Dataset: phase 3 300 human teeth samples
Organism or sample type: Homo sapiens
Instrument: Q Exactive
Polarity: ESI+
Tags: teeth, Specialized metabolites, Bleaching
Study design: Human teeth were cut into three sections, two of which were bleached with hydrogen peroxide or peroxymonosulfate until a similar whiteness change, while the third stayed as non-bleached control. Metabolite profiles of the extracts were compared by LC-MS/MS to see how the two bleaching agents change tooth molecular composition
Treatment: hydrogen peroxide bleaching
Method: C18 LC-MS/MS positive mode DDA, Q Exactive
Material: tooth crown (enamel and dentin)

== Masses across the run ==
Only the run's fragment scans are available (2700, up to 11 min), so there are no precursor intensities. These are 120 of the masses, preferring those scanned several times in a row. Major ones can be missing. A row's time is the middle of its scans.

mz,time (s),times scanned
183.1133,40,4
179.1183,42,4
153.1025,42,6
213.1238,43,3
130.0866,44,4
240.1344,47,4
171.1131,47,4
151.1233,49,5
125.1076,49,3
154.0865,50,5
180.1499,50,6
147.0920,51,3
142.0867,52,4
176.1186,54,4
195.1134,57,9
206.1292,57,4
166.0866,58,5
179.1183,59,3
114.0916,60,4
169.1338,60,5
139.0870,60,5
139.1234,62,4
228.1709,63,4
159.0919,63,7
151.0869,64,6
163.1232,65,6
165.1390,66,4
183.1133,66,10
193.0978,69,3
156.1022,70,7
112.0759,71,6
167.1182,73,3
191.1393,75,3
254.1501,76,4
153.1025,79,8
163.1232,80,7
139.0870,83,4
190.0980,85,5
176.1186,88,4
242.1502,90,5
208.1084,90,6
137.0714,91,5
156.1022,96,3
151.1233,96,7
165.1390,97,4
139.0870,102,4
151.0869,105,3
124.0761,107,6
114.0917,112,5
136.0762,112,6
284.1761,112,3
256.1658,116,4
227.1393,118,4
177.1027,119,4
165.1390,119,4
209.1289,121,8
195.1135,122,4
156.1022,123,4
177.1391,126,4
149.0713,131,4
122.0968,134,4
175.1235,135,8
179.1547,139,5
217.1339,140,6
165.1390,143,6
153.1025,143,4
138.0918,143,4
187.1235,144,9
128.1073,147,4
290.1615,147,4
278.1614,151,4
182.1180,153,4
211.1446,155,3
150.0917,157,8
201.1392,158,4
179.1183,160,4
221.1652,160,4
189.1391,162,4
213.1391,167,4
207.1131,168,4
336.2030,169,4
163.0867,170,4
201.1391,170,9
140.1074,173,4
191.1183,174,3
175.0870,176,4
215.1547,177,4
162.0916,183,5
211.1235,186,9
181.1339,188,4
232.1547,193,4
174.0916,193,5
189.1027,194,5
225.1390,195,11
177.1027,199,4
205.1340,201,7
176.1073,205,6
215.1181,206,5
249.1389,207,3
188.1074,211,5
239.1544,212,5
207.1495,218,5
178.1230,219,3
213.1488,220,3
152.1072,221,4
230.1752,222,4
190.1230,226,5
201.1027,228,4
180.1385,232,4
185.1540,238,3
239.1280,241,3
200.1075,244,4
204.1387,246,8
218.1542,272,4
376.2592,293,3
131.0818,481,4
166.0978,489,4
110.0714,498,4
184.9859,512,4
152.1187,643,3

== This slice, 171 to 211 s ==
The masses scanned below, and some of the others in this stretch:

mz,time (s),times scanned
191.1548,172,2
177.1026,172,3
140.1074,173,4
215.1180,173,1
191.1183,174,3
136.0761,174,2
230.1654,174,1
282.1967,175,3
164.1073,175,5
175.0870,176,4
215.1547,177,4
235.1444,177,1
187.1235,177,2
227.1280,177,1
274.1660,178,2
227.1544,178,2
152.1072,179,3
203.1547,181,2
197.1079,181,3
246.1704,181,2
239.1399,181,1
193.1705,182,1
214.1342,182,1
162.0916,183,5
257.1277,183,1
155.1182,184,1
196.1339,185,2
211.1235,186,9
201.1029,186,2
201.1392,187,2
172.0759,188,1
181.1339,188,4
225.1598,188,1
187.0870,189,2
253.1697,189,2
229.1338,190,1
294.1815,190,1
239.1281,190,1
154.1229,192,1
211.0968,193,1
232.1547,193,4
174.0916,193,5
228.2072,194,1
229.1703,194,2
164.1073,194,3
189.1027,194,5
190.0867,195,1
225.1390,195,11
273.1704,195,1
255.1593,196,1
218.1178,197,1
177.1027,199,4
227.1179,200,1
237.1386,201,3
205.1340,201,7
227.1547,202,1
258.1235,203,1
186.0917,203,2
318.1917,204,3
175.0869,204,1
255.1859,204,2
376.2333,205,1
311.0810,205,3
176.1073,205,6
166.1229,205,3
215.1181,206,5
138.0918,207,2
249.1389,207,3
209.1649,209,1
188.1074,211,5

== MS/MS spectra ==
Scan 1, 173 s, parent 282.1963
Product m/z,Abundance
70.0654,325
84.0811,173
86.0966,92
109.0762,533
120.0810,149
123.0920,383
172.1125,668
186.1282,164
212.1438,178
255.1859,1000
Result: Ion formula C18H24N3+; adduct and structure open.
Peak formulas, by exact mass:
- 70.0654 C4H8N+
- 84.0811 C5H10N+ loss of C13H14N2
- 86.0966 C5H12N+ loss of C13H12N2
- 109.0762 C6H9N2+ loss of C12H15N
- 120.0810 C8H10N+ loss of C10H14N2
- 123.0920 C7H11N2+ loss of C11H13N
- 172.1125 C12H14N+ loss of C6H10N2
- 186.1282 C13H16N+ loss of C5H8N2
- 212.1438 C15H18N+ loss of C3H6N2
- 255.1859 C17H23N2+ loss of HCN

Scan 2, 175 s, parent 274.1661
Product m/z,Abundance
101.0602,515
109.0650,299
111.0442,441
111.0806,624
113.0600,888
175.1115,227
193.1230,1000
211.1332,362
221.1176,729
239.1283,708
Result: C13H24NO5+; most likely C13H20O5 as [M+NH4]+. No structure assigned.
Peak formulas, by exact mass:
- 101.0602 C5H9O2+ loss of C8H15NO3
- 109.0650 C7H9O+ loss of C6H15NO4
- 111.0442 C6H7O2+ loss of C7H17NO3
- 111.0806 C7H11O+ loss of C6H13NO4
- 113.0600 C6H9O2+ loss of C7H15NO3
- 175.1115 C12H15O+
- 193.1230 C12H17O2+
- 211.1332 C12H19O3+ loss of CH5NO2
- 221.1176 C13H17O3+ loss of 2 H2O + NH3
- 239.1283 C13H19O4+ loss of H2O + NH3
Possible structures for C13H20O5 [M+NH4]+ (probability):
- CC1CC(C)(C2OC(=O)C(C)C(O)C2C)OC1=O, p=0.37
- CC(=O)C1(C)CC2(O)CC(C)(C(C)=O)OC2(C)O1, p=0.08
- none of these, p=0.55

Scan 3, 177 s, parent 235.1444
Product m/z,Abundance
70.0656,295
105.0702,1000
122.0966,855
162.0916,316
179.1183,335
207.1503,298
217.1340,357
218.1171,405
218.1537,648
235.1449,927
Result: C13H19N2O2+; most likely C13H18N2O2 as [M+H]+. No structure assigned.
Peak formulas, by exact mass:
- 70.0656 C4H8N+ loss of C9H11NO2
- 105.0702 C8H9+ loss of C5H10N2O2
- 122.0966 C8H12N+ loss of C5H7NO2
- 162.0916 C10H12NO+ loss of C3H7NO
- 179.1183 C10H15N2O+ loss of C3H4O
- 207.1503 C12H19N2O+ loss of CO
- 217.1340 C13H17N2O+ loss of H2O
- 235.1449 C13H19N2O2+ (precursor)

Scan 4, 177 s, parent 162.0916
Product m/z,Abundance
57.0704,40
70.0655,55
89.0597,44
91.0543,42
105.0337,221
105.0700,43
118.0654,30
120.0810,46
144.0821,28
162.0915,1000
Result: Ion formula C10H12NO+; adduct and structure open.
Peak formulas, by exact mass:
- 57.0704 C4H9+ loss of C6H3NO
- 70.0655 C4H8N+ loss of C6H4O
- 91.0543 C7H7+ loss of C3H5NO
- 105.0337 C7H5O+ loss of C3H7N
- 105.0700 C8H9+ loss of C2H3NO
- 118.0654 C8H8N+ loss of C2H4O
- 120.0810 C8H10N+ loss of C2H2O
- 144.0821 C10H10N+ loss of H2O
- 162.0915 C10H12NO+ (precursor)

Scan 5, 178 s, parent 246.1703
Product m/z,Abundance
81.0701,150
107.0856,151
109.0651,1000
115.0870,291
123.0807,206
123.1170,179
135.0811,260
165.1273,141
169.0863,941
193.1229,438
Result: C12H24NO4+; most likely C12H20O4 as [M+NH4]+. No structure assigned.
Peak formulas, by exact mass:
- 81.0701 C6H9+ loss of C6H15NO4
- 107.0856 C8H11+
- 109.0651 C7H9O+
- 123.0807 C8H11O+
- 123.1170 C9H15+ loss of C3H9NO4
- 135.0811 C9H11O+
- 165.1273 C11H17O+
- 169.0863 C9H13O3+
- 193.1229 C12H17O2+ loss of 2 H2O + NH3

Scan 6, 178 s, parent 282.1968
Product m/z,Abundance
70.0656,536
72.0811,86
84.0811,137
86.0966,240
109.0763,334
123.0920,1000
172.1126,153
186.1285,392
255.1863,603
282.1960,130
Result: Ion formula C18H24N3+; adduct and structure open.
Peak formulas, by exact mass:
- 70.0656 C4H8N+
- 72.0811 C4H10N+
- 84.0811 C5H10N+ loss of C13H14N2
- 86.0966 C5H12N+ loss of C13H12N2
- 109.0763 C6H9N2+ loss of C12H15N
- 123.0920 C7H11N2+ loss of C11H13N
- 172.1126 C12H14N+ loss of C6H10N2
- 186.1285 C13H16N+ loss of C5H8N2
- 255.1863 C17H23N2+ loss of HCN
- 282.1960 C18H24N3+ (precursor)

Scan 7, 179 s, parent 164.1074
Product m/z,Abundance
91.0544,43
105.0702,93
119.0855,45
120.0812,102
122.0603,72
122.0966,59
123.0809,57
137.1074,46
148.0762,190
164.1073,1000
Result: Ion formula C10H14NO+; adduct and structure open.
Peak formulas, by exact mass:
- 91.0544 C7H7+ loss of C3H7NO
- 105.0702 C8H9+ loss of C2H5NO
- 119.0855 C9H11+ loss of CH3NO
- 120.0812 C8H10N+ loss of C2H4O
- 122.0603 C7H8NO+ loss of C3H6
- 122.0966 C8H12N+ loss of C2H2O
- 123.0809 C8H11O+ loss of C2H3N
- 148.0762 C9H10NO+ loss of CH4
- 164.1073 C10H14NO+ (precursor)

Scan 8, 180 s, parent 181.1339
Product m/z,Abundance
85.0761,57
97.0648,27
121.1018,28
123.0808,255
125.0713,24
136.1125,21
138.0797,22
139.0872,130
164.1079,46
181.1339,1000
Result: Ion formula C10H17N2O+; adduct and structure open.
Peak formulas, by exact mass:
- 85.0761 C4H9N2+ loss of C6H8O
- 97.0648 C6H9O+ loss of C4H8N2
- 121.1018 C9H13+ loss of CH4N2O
- 123.0808 C8H11O+ loss of C2H6N2
- 125.0713 C6H9N2O+ loss of C4H8
- 136.1125 C9H14N+ loss of CH3NO
- 139.0872 C7H11N2O+ loss of C3H6
- 164.1079 C10H14NO+ loss of NH3
- 181.1339 C10H17N2O+ (precursor)

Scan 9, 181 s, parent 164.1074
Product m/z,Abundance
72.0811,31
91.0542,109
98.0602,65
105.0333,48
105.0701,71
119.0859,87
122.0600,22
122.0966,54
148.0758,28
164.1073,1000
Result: C10H14NO+; most likely C10H13NO as [M+H]+. No structure assigned.
Peak formulas, by exact mass:
- 72.0811 C4H10N+ loss of C6H4O
- 91.0542 C7H7+ loss of C3H7NO
- 98.0602 C5H8NO+ loss of C5H6
- 105.0333 C7H5O+ loss of C3H9N
- 105.0701 C8H9+ loss of C2H5NO
- 119.0859 C9H11+ loss of CH3NO
- 122.0600 C7H8NO+ loss of C3H6
- 122.0966 C8H12N+ loss of C2H2O
- 148.0758 C9H10NO+ loss of CH4
- 164.1073 C10H14NO+ (precursor)
Possible structures for C10H13NO [M+H]+ (probability):
- Formetorex, CC(Cc1ccccc1)NC=O, p=0.10
- none of these, p=0.90

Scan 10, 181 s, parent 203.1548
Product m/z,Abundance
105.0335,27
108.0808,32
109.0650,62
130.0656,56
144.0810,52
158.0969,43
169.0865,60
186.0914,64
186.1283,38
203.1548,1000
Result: Best ion formula, uncertain: C13H19N2+. A better scan would help confirm this.

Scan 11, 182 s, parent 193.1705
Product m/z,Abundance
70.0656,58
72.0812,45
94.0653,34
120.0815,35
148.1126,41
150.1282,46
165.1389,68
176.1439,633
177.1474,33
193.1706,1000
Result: C12H21N2+; most likely C12H20N2 as [M+H]+. No structure assigned.
Peak formulas, by exact mass:
- 70.0656 C4H8N+ loss of C8H13N
- 72.0812 C4H10N+ loss of C8H11N
- 94.0653 C6H8N+ loss of C6H13N
- 120.0815 C8H10N+ loss of C4H11N
- 148.1126 C10H14N+ loss of C2H7N
- 150.1282 C10H16N+ loss of C2H5N
- 165.1389 C10H17N2+ loss of C2H4
- 176.1439 C12H18N+ loss of NH3
- 193.1706 C12H21N2+ (precursor)

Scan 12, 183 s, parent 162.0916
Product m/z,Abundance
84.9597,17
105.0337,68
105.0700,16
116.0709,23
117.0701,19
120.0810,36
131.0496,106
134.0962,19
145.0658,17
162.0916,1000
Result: C10H12NO+; most likely C10H11NO as [M+H]+. No structure assigned.
Peak formulas, by exact mass:
- 105.0337 C7H5O+ loss of C3H7N
- 105.0700 C8H9+ loss of C2H3NO
- 117.0701 C9H9+ loss of CH3NO
- 120.0810 C8H10N+ loss of C2H2O
- 131.0496 C9H7O+ loss of CH5N
- 134.0962 C9H12N+ loss of CO
- 145.0658 C10H9O+ loss of NH3
- 162.0916 C10H12NO+ (precursor)

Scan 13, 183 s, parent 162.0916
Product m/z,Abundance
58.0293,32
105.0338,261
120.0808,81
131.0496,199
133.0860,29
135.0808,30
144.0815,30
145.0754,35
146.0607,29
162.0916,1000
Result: Ion formula C10H12NO+; adduct and structure open.
Peak formulas, by exact mass:
- 58.0293 C2H4NO+ loss of C8H8
- 105.0338 C7H5O+ loss of C3H7N
- 120.0808 C8H10N+ loss of C2H2O
- 131.0496 C9H7O+ loss of CH5N
- 135.0808 C9H11O+ loss of HCN
- 144.0815 C10H10N+ loss of H2O
- 146.0607 C9H8NO+ loss of CH4
- 162.0916 C10H12NO+ (precursor)

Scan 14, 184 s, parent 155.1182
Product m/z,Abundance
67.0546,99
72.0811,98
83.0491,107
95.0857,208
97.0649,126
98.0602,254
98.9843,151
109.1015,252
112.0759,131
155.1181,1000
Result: Ion formula C8H15N2O+; adduct and structure open.
Peak formulas, by exact mass:
- 67.0546 C5H7+ loss of C3H8N2O
- 72.0811 C4H10N+ loss of C4H5NO
- 83.0491 C5H7O+ loss of C3H8N2
- 95.0857 C7H11+ loss of CH4N2O
- 97.0649 C6H9O+ loss of C2H6N2
- 98.0602 C5H8NO+ loss of C3H7N
- 112.0759 C6H10NO+ loss of C2H5N
- 155.1181 C8H15N2O+ (precursor)

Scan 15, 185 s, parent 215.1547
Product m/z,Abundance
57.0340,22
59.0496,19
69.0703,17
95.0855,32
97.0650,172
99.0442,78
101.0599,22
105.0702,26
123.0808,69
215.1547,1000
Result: Best ion formula, uncertain: C14H19N2+. A better scan would help confirm this.

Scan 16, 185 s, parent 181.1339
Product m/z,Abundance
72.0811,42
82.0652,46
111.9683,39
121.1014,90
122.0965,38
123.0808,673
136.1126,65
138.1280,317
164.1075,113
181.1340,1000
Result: Ion formula C10H17N2O+; adduct and structure open.
Peak formulas, by exact mass:
- 72.0811 C4H10N+ loss of C6H7NO
- 82.0652 C5H8N+ loss of C5H9NO
- 121.1014 C9H13+ loss of CH4N2O
- 122.0965 C8H12N+ loss of C2H5NO
- 123.0808 C8H11O+ loss of C2H6N2
- 136.1126 C9H14N+ loss of CH3NO
- 138.1280 C9H16N+ loss of HNCO
- 164.1075 C10H14NO+ loss of NH3
- 181.1340 C10H17N2O+ (precursor)

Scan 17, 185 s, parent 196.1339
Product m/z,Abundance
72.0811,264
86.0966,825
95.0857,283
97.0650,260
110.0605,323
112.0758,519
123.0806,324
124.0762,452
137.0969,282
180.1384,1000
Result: Best ion formula, uncertain: C11H18NO2+.
Peak formulas, by exact mass:
- 72.0811 C4H10N+ loss of C7H8O2
- 86.0966 C5H12N+ loss of C6H6O2
- 95.0857 C7H11+ loss of C4H7NO2
- 97.0650 C6H9O+ loss of C5H9NO
- 110.0605 C6H8NO+ loss of C5H10O
- 112.0758 C6H10NO+ loss of C5H8O
- 123.0806 C8H11O+ loss of C3H7NO
- 124.0762 C7H10NO+ loss of C4H8O
- 137.0969 C9H13O+ loss of C2H5NO

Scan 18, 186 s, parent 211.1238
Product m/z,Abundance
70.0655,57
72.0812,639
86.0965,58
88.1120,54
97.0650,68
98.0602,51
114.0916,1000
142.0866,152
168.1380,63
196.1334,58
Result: Best ion formula, uncertain: C14H15N2+. A better scan would help confirm this. Some main peaks are unassigned, so the spectrum may be mixed.

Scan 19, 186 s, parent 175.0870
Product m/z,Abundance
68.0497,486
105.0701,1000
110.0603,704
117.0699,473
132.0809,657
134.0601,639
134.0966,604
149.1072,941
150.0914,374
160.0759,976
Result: Best ion formula, uncertain: C10H11N2O+.
Peak formulas, by exact mass:
- 68.0497 C4H6N+ loss of C6H5NO
- 105.0701 C8H9+ loss of C2H2N2O
- 110.0603 C6H8NO+ loss of C4H3N
- 117.0699 C9H9+ loss of CH2N2O
- 132.0809 C9H10N+ loss of HNCO
- 134.0601 C8H8NO+ loss of C2H3N

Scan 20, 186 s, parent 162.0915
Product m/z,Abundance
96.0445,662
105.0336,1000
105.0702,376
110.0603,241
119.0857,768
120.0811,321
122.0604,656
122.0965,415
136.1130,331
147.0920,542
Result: C10H12NO+; most likely C10H11NO as [M+H]+. No structure assigned.
Peak formulas, by exact mass:
- 96.0445 C5H6NO+ loss of C5H6
- 105.0336 C7H5O+ loss of C3H7N
- 105.0702 C8H9+ loss of C2H3NO
- 110.0603 C6H8NO+ loss of C4H4
- 119.0857 C9H11+ loss of HNCO
- 120.0811 C8H10N+ loss of C2H2O
- 122.0604 C7H8NO+ loss of C3H4

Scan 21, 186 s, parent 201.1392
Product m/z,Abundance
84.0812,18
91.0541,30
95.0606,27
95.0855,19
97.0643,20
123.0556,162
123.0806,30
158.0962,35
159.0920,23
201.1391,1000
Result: Best ion formula, uncertain: C13H17N2+. A better scan would help confirm this.

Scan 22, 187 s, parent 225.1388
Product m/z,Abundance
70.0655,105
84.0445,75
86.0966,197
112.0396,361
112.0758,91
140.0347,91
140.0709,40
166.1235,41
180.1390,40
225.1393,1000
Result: Small ions: 86.0966 C5H12N+.

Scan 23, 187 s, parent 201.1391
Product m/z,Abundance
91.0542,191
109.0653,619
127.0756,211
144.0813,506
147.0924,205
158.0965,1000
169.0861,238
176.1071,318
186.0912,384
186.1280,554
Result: Best ion formula, uncertain: C13H17N2+. A better scan would help confirm this.

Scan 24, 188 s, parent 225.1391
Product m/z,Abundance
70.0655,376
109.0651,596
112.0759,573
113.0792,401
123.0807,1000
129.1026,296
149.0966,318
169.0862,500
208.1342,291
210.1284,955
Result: No confident match or formula.

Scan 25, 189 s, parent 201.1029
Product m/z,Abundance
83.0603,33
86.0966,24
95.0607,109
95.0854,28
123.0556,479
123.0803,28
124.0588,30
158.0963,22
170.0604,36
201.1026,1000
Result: C12H13N2O+; most likely C12H12N2O as [M+H]+. No structure assigned.
Peak formulas, by exact mass:
- 83.0603 C4H7N2+ loss of C8H6O
- 95.0607 C5H7N2+ loss of C7H6O
- 123.0556 C6H7N2O+ loss of C6H6
- 123.0803 C8H11O+ loss of C4H2N2
- 158.0963 C11H12N+ loss of HNCO
- 170.0604 C11H8NO+ loss of CH5N
- 201.1026 C12H13N2O+ (precursor)

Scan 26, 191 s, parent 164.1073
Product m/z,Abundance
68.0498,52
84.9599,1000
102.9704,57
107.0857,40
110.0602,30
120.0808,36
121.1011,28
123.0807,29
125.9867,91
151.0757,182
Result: Ion formula C10H14NO+; adduct and structure open. A better scan would help confirm this. Some main peaks are unassigned, so the spectrum may be mixed.

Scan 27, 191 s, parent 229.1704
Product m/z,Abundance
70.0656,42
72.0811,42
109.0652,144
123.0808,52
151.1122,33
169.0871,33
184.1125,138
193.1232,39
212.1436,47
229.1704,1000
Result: Mass differences fit NH3 to 212.1436, C2H7N to 184.1125. Small ions: 72.0811 C4H10N+, 70.0656 C4H8N+.

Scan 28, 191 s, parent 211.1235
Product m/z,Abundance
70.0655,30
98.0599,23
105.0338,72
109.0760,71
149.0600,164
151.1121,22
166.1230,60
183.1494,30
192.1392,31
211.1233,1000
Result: Best ion formula, uncertain: C14H15N2+. Another ion of the same compound would help confirm this.

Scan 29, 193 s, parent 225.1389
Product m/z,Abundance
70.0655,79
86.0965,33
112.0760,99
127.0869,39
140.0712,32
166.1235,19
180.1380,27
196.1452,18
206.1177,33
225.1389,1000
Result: Best ion formula, uncertain: C15H17N2+. May be an in-source fragment.

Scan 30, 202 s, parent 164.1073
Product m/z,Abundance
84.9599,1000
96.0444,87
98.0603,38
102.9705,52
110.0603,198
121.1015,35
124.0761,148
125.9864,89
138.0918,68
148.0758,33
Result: Ion formula C10H14NO+; adduct and structure open. A better scan would help confirm this. Some main peaks are unassigned, so the spectrum may be mixed.

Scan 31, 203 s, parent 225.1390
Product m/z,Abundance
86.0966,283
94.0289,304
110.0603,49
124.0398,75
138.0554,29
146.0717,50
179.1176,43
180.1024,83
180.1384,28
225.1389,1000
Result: Small ions: 86.0966 C5H12N+.

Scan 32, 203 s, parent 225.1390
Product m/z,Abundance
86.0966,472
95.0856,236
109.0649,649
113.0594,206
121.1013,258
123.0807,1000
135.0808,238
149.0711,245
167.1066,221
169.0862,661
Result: Small ions: 121.1013 C9H13+, 95.0856 C7H11+, 86.0966 C5H12N+.

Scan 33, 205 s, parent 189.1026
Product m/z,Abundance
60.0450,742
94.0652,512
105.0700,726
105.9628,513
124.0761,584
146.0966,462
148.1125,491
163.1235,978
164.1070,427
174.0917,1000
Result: Ion formula C11H13N2O+; adduct and structure open. A better scan would help confirm this.
Peak formulas, by exact mass:
- 60.0450 C2H6NO+ loss of C9H7N
- 94.0652 C6H8N+ loss of C5H5NO
- 105.0700 C8H9+ loss of C3H4N2O
- 124.0761 C7H10NO+ loss of C4H3N
- 146.0966 C10H12N+ loss of HNCO

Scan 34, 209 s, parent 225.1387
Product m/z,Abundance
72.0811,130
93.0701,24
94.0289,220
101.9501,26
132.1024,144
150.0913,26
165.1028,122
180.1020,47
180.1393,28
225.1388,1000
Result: Small ions: 132.1024 C6H14NO2+, 93.0701 C7H9+, 72.0811 C4H10N+.

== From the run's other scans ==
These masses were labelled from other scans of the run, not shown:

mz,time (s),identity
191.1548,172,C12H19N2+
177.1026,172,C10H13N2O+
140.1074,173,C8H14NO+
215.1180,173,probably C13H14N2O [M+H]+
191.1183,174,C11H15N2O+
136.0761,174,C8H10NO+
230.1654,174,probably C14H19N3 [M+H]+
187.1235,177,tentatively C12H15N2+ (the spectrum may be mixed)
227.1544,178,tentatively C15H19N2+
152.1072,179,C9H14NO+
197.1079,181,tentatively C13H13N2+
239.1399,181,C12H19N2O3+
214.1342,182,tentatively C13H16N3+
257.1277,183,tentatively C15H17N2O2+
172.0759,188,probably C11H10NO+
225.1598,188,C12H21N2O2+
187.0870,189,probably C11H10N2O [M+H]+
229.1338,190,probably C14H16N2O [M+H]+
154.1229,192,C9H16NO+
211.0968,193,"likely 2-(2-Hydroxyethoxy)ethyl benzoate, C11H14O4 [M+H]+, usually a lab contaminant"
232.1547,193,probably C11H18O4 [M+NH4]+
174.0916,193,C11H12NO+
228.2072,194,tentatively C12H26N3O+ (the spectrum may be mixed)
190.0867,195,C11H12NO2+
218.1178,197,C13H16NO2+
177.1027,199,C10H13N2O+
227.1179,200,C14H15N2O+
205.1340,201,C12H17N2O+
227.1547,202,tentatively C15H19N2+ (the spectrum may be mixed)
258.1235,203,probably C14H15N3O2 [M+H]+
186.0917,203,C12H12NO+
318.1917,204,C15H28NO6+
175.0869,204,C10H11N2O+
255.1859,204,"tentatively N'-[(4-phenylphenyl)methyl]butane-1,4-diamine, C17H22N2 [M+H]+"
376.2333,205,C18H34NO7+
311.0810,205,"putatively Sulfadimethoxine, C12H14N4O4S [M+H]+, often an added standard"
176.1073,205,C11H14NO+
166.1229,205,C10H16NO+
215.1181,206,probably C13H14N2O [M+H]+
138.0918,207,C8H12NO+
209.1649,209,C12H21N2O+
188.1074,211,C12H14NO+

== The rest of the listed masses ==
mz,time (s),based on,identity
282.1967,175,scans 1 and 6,C18H24N3+
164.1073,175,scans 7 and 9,probably C10H13NO [M+H]+
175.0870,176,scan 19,tentatively C10H11N2O+
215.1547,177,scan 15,tentatively C14H19N2+
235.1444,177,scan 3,probably C13H18N2O2 [M+H]+
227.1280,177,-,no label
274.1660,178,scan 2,probably C13H20O5 [M+NH4]+
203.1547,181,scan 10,tentatively C13H19N2+
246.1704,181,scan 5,probably C12H20O4 [M+NH4]+
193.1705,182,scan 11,probably C12H20N2 [M+H]+
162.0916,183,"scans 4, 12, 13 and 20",probably C10H11NO [M+H]+
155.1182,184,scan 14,C8H15N2O+
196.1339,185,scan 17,tentatively C11H18NO2+
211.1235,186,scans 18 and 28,tentatively C14H15N2+ (the spectrum may be mixed)
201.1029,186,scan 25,probably C12H12N2O [M+H]+
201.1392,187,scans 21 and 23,tentatively C13H17N2+
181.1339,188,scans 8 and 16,C10H17N2O+
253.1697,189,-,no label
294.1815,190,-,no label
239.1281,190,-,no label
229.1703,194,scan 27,no label
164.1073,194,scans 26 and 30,probably C10H14NO+ (the spectrum may be mixed)
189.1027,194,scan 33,probably C11H13N2O+
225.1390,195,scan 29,tentatively C15H17N2+
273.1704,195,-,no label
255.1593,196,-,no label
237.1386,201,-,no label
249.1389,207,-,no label